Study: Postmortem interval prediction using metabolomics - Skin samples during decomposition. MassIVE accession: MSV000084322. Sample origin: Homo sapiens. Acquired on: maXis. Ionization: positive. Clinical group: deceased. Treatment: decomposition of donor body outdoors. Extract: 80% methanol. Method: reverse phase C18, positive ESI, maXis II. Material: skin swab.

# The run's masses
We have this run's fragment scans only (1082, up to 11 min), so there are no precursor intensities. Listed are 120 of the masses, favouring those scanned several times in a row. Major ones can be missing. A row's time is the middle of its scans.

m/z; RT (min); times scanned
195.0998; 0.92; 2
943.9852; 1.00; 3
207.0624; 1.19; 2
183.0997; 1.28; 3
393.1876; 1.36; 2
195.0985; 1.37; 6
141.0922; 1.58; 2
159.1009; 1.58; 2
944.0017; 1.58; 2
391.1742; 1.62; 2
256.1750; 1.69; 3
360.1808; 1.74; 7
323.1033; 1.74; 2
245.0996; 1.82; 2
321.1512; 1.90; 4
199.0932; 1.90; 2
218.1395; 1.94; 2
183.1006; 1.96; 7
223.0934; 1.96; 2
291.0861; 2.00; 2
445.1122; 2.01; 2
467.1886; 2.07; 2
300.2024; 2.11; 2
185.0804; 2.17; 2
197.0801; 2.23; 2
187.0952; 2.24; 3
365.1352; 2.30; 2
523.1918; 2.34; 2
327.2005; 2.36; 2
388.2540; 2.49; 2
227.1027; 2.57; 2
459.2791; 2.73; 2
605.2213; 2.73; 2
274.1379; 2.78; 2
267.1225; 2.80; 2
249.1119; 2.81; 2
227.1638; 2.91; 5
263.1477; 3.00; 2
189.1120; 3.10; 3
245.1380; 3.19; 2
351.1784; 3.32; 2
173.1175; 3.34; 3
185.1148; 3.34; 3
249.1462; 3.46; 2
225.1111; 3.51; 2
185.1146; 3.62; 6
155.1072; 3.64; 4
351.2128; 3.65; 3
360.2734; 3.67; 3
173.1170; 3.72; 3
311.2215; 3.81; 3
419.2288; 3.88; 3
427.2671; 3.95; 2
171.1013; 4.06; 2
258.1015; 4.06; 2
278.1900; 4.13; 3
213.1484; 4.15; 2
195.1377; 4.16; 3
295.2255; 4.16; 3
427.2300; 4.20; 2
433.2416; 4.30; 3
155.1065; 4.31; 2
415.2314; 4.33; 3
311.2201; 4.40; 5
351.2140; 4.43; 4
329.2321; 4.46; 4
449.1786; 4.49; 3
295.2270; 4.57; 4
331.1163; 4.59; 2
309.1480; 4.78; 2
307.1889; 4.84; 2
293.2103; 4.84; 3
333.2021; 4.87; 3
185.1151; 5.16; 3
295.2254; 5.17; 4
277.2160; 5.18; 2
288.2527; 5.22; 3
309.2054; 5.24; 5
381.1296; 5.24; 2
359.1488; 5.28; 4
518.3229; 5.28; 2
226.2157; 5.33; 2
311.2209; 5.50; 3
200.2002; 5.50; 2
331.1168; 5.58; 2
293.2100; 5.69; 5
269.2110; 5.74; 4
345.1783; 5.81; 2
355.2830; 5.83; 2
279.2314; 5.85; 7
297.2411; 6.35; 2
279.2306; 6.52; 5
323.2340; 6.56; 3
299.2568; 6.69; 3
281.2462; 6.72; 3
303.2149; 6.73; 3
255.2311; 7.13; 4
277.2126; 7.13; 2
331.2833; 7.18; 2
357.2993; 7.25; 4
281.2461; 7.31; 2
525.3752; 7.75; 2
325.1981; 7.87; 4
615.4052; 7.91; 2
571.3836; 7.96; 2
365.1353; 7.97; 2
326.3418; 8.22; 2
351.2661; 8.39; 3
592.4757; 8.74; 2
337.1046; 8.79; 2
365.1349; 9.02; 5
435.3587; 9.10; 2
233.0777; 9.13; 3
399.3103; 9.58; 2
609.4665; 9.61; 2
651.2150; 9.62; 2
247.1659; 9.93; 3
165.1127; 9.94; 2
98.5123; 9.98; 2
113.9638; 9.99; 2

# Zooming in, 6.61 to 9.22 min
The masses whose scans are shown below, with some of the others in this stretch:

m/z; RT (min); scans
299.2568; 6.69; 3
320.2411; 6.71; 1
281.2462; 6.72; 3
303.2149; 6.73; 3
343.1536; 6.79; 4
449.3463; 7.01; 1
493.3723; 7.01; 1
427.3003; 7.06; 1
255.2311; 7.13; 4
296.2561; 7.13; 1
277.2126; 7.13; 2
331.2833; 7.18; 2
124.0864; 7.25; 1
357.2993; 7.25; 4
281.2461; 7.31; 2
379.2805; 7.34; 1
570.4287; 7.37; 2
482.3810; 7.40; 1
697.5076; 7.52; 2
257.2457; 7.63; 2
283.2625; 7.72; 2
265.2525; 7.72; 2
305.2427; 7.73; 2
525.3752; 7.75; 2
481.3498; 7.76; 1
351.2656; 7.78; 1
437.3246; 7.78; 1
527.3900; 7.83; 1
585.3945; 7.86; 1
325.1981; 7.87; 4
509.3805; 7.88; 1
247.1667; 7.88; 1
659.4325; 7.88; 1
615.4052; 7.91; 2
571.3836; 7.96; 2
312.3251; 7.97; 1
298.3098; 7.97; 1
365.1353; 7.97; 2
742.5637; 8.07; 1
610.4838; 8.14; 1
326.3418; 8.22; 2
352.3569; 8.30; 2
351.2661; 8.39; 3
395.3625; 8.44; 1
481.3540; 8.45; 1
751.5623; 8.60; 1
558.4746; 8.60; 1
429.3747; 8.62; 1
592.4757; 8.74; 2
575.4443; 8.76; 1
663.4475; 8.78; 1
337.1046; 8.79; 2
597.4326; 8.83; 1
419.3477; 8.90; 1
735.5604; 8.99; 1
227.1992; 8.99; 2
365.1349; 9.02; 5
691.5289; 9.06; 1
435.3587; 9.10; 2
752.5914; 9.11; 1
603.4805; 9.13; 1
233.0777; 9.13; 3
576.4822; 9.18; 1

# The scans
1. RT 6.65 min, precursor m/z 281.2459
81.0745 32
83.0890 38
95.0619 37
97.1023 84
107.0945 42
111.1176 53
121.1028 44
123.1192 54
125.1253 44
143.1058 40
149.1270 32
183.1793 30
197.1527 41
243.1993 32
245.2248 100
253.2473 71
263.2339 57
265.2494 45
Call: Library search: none. No formula scored well. Mass differences fit 2 H2O to 245.2248. Low-mass fragments fit 111.1176 C8H15+, 97.1023 C7H13+.

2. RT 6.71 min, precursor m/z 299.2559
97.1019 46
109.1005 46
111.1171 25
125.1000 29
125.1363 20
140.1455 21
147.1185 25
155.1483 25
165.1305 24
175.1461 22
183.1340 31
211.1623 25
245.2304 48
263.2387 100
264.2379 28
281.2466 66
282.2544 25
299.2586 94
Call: Best ion formula, uncertain: C18H35O3+.

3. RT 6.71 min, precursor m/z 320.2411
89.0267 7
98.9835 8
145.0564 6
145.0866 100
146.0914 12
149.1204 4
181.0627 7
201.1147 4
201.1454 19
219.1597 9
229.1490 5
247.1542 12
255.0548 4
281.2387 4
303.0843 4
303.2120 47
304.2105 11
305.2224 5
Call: Likely formula C16H30O5 ([M+NH4]+, ion C16H34NO5+). This scan alone may not settle the call.
Annotated peaks:
304.2105: C15H30NO5+ loss of CH4
247.1542: C12H23O5+ loss of C4H11N
219.1597: C11H23O4+
145.0866: C7H13O3+

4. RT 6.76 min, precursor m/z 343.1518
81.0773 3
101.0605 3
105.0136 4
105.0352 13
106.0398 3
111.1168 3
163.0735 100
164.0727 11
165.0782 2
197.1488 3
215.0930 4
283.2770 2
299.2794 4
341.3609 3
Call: Ion formula C20H23O5+; adduct and structure open. This scan alone may not settle the call. Some main peaks are unassigned, so the spectrum may be mixed.

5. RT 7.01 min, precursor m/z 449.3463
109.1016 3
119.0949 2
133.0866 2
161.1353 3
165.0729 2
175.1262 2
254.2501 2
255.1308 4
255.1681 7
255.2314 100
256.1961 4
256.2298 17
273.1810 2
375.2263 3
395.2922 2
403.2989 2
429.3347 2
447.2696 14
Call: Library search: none. Ranked ion formulas (unconfirmed): C25H45N4O3+, score 0.29.

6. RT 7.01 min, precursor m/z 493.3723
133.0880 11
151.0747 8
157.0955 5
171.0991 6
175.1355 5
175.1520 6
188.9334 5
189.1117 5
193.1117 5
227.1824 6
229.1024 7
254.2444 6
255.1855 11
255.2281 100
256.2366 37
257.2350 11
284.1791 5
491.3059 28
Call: Best ion formula, uncertain: C26H53O8+. Another ion of the same compound would help confirm this. Some main peaks are unassigned, so the spectrum may be mixed.

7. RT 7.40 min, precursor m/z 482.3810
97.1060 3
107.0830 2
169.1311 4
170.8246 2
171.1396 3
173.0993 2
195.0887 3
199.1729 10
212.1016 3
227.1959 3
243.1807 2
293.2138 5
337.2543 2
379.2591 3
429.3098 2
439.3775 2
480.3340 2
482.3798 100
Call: Ion formula C26H53NNaO5+; adduct and structure open. Another ion of the same compound would help confirm this.

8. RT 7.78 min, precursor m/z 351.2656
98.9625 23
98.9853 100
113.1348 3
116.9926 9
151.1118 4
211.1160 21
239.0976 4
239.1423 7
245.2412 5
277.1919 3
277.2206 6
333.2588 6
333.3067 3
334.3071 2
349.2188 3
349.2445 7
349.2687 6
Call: Best ion formula, uncertain: C23H36NaO+. Another ion of the same compound would help confirm this.
Annotated peaks:
239.1423: C15H20NaO+

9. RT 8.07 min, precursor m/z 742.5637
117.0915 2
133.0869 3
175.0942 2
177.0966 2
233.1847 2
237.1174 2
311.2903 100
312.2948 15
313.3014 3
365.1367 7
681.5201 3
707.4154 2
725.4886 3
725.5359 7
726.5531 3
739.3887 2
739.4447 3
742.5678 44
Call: Best ion formula, uncertain: C42H81NO7P+. This scan alone may not settle the call. Some main peaks are unassigned, so the spectrum may be mixed.

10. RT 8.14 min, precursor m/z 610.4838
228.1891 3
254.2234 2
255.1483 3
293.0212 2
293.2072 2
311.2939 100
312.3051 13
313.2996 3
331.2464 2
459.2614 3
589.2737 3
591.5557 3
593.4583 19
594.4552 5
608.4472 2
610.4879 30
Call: Tentatively CCCCCCCCCCCCCCCCCC(=O)OCCOCCOCCOCCOCCOCCOCCO or a related isomer (C32H64O9, [M+NH4]+). Class: Fatty Acyls.
Annotated peaks:
610.4879: C32H68NO9+ (precursor)
594.4552: C31H64NO9+ loss of CH4
593.4583: C32H65O9+ loss of NH3
311.2939: C20H39O2+

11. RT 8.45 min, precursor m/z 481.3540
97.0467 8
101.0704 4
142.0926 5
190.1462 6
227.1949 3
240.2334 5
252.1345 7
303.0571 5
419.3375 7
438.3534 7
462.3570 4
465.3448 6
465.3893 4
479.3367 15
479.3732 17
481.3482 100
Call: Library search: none. No formula scored well. Mass differences fit HNCO to 438.3534. Low-mass fragments fit 101.0704 C4H9N2O+.

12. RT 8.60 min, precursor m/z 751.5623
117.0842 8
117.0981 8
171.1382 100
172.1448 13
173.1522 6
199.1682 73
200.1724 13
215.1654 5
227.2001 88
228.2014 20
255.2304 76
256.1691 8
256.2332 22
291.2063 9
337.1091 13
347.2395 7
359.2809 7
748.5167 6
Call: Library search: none. Ranked ion formulas (unconfirmed): C44H80O7P+, score 0.22.

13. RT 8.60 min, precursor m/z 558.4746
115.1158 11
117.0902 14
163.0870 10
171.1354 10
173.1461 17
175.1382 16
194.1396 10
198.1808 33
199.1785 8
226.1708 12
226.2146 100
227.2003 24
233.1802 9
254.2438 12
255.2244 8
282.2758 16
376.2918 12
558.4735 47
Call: Best ion formula, uncertain: C32H64NO6+. This scan alone may not settle the call.
Annotated peaks:
558.4735: C32H64NO6+ (precursor)
227.2003: C14H27O2+
226.2146: C14H28NO+
194.1396: C8H20NO4+
117.0902: C6H13O2+

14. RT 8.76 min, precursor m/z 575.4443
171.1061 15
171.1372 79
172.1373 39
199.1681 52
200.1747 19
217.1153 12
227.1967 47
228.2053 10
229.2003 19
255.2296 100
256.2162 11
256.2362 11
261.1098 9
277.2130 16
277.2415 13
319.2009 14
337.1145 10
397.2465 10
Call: Tentatively CCCCCCCCCCCC(=O)OCCOCCOCCOCCOCCOC(=O)CCCCCCCCC or a related isomer (C32H62O8, [M+H]+). This scan alone may not settle the call.
Annotated peaks:
255.2296: C16H31O2+
199.1681: C12H23O2+
171.1372: C10H19O2+

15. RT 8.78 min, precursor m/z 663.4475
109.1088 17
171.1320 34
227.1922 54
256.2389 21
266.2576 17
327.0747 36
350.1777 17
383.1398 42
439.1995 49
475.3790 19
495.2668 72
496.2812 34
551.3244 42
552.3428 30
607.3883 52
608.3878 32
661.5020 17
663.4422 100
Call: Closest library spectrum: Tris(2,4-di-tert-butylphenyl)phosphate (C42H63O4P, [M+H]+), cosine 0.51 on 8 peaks; too weak to name it. No formula scored well. Mass differences fit C4H8 to 607.3883.

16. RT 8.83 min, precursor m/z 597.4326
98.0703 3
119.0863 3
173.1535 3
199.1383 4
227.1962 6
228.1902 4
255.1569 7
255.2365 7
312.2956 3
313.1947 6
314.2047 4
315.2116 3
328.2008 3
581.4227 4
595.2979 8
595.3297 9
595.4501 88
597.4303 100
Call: Best ion formula, uncertain: C32H62NaO8+. Another ion of the same compound would help confirm this.

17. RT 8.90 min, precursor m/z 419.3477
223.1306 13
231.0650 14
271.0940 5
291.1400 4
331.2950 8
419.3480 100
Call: Best ion formula, uncertain: C27H47O3+. This scan alone may not settle the call.

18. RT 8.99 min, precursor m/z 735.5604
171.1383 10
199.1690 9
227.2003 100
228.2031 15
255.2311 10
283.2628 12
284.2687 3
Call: Best ion formula, uncertain: C40H79O11+. This scan alone may not settle the call.
Annotated peaks:
283.2628: C18H35O2+
255.2311: C16H31O2+
227.2003: C14H27O2+
199.1690: C12H23O2+
171.1383: C10H19O2+

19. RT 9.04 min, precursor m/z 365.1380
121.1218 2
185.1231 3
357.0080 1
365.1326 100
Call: Best ion formula, uncertain: C20H22NaO5+. Another ion of the same compound would help confirm this.

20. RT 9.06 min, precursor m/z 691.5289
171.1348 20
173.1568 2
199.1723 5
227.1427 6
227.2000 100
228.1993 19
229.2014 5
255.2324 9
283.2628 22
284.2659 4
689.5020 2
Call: Tentatively CCCCCCCCCCCCCCCC(=O)OCCOCCOCCOCCOCCOCCOCCOC(=O)CCCCCCC or a related isomer (C38H74O10, [M+H]+). This scan alone may not settle the call.
Possible structures for C38H74O10 [M+H]+ (probability):
CCCCCCCCCCCCCCCC(=O)OCCOCCOCCOCCOCCOCCOCCOC(=O)CCCCCCC 0.32
CCCCCCCCCCCCCCCC(=O)OCCOCCOCCOCCOCCOCCOCCOC(=O)C(CC)CCCC 0.08
other 0.60
Annotated peaks:
283.2628: C18H35O2+
255.2324: C16H31O2+
227.2000: C14H27O2+
227.1427: C16H19O+

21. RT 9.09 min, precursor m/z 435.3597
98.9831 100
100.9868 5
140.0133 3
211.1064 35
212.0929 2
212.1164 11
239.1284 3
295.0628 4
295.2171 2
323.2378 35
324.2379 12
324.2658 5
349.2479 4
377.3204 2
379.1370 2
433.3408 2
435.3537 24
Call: Likely formula C24H51O4P ([M+H]+, ion C24H52O4P+). Class: Organic phosphoric acids and derivatives.
Annotated peaks:
349.2479: C18H38O4P+ loss of C6H14
323.2378: C16H36O4P+
98.9831: H4O4P+

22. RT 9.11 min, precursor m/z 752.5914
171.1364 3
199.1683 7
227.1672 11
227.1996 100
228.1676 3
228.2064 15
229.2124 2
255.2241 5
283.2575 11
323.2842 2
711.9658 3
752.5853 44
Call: Likely formula C40H78O11 ([M+NH4]+, ion C40H82NO11+). This scan alone may not settle the call.
Possible structures for C40H78O11 [M+NH4]+ (probability):
CCCCCCCCCCCC(=O)OCCOCCOCCOCCOCCOCCOCCOCCOC(=O)CCCCCCCCCCC 0.37
CCCCCCCCCCCCCC(=O)OCCOCCOCCOCCOCCOCCOCCOCCOC(=O)CCCCCCCCC (in silico) 0.04
other 0.59
Annotated peaks:
752.5853: C40H82NO11+ (precursor)
227.1996: C14H27O2+
199.1683: C12H23O2+

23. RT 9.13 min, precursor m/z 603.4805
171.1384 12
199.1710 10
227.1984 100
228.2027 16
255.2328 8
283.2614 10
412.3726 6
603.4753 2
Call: Best ion formula, uncertain: C34H67O8+. Another ion of the same compound would help confirm this.
Annotated peaks:
283.2614: C18H35O2+
255.2328: C16H31O2+
227.1984: C14H27O2+
199.1710: C12H23O2+
171.1384: C10H19O2+

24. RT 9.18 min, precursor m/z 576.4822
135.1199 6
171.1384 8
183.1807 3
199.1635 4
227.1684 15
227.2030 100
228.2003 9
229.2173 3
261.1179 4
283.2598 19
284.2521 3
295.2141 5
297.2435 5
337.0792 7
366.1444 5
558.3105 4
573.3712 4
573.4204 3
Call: Likely formula C32H62O7 ([M+NH4]+, ion C32H66NO7+).
Annotated peaks:
297.2435: C18H33O3+
227.2030: C14H27O2+
171.1384: C10H19O2+

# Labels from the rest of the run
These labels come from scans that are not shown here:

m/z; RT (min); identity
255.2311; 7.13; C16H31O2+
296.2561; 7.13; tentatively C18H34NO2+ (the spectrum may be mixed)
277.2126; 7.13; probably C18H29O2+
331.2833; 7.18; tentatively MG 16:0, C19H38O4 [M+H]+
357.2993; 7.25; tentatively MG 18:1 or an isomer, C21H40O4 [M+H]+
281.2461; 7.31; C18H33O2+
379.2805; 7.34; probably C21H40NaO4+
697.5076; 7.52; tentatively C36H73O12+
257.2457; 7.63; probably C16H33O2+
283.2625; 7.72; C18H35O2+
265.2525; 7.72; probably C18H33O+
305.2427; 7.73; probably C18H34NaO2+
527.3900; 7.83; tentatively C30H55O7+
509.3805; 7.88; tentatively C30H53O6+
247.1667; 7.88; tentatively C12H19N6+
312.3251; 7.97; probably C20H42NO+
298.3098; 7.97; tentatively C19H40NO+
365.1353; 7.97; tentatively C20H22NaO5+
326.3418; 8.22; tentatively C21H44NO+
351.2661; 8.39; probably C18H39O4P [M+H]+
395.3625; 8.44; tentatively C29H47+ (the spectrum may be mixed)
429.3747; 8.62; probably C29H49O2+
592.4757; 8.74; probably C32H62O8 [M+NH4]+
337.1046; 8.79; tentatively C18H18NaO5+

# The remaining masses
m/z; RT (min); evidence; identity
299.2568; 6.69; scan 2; tentatively C18H35O3+
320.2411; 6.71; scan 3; probably C16H30O5 [M+NH4]+
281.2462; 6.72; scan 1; unknown
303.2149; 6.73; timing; probably [M+H]+ of the molecule that gives 320.2411 (C16H30O5)
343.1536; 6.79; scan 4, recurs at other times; probably C20H23O5+ (the spectrum may be mixed) (perhaps background, or a peak's tail)
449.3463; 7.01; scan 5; unknown
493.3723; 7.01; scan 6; tentatively C26H53O8+ (the spectrum may be mixed)
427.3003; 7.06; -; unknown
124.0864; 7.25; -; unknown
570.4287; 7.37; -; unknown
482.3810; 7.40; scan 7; probably C26H53NNaO5+
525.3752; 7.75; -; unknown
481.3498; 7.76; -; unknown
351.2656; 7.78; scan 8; tentatively C23H36NaO+
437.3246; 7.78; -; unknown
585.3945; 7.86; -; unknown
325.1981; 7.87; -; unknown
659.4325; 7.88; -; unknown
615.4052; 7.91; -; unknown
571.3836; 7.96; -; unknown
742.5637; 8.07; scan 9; tentatively C42H81NO7P+ (the spectrum may be mixed)
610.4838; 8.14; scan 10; tentatively CCCCCCCCCCCCCCCCCC(=O)OCCOCCOCCOCCOCCOCCOCCO or an isomer, C32H64O9 [M+NH4]+, usually a lab contaminant
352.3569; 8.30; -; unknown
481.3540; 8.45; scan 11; unknown
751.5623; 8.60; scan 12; unknown
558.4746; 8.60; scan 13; tentatively C32H64NO6+
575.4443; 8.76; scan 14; tentatively CCCCCCCCCCCC(=O)OCCOCCOCCOCCOCCOC(=O)CCCCCCCCC or an isomer, C32H62O8 [M+H]+, usually a lab contaminant
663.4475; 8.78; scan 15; unknown
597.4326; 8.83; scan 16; tentatively C32H62NaO8+
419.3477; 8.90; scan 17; tentatively C27H47O3+
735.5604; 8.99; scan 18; tentatively C40H79O11+
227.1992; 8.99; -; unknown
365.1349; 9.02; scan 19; tentatively C20H22NaO5+
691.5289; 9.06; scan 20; tentatively CCCCCCCCCCCCCCCC(=O)OCCOCCOCCOCCOCCOCCOCCOC(=O)CCCCCCC or an isomer, C38H74O10 [M+H]+, usually a lab contaminant
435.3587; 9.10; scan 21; probably C24H51O4P [M+H]+
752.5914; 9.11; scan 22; probably C40H78O11 [M+NH4]+
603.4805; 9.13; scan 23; tentatively C34H67O8+
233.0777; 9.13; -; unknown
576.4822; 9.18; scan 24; probably C32H62O7 [M+NH4]+

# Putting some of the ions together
- At 6.71 min, 2 masses probably come from one molecule, C16H30O5: 320.2411 [M+NH4]+ and 303.2149 [M+H]+.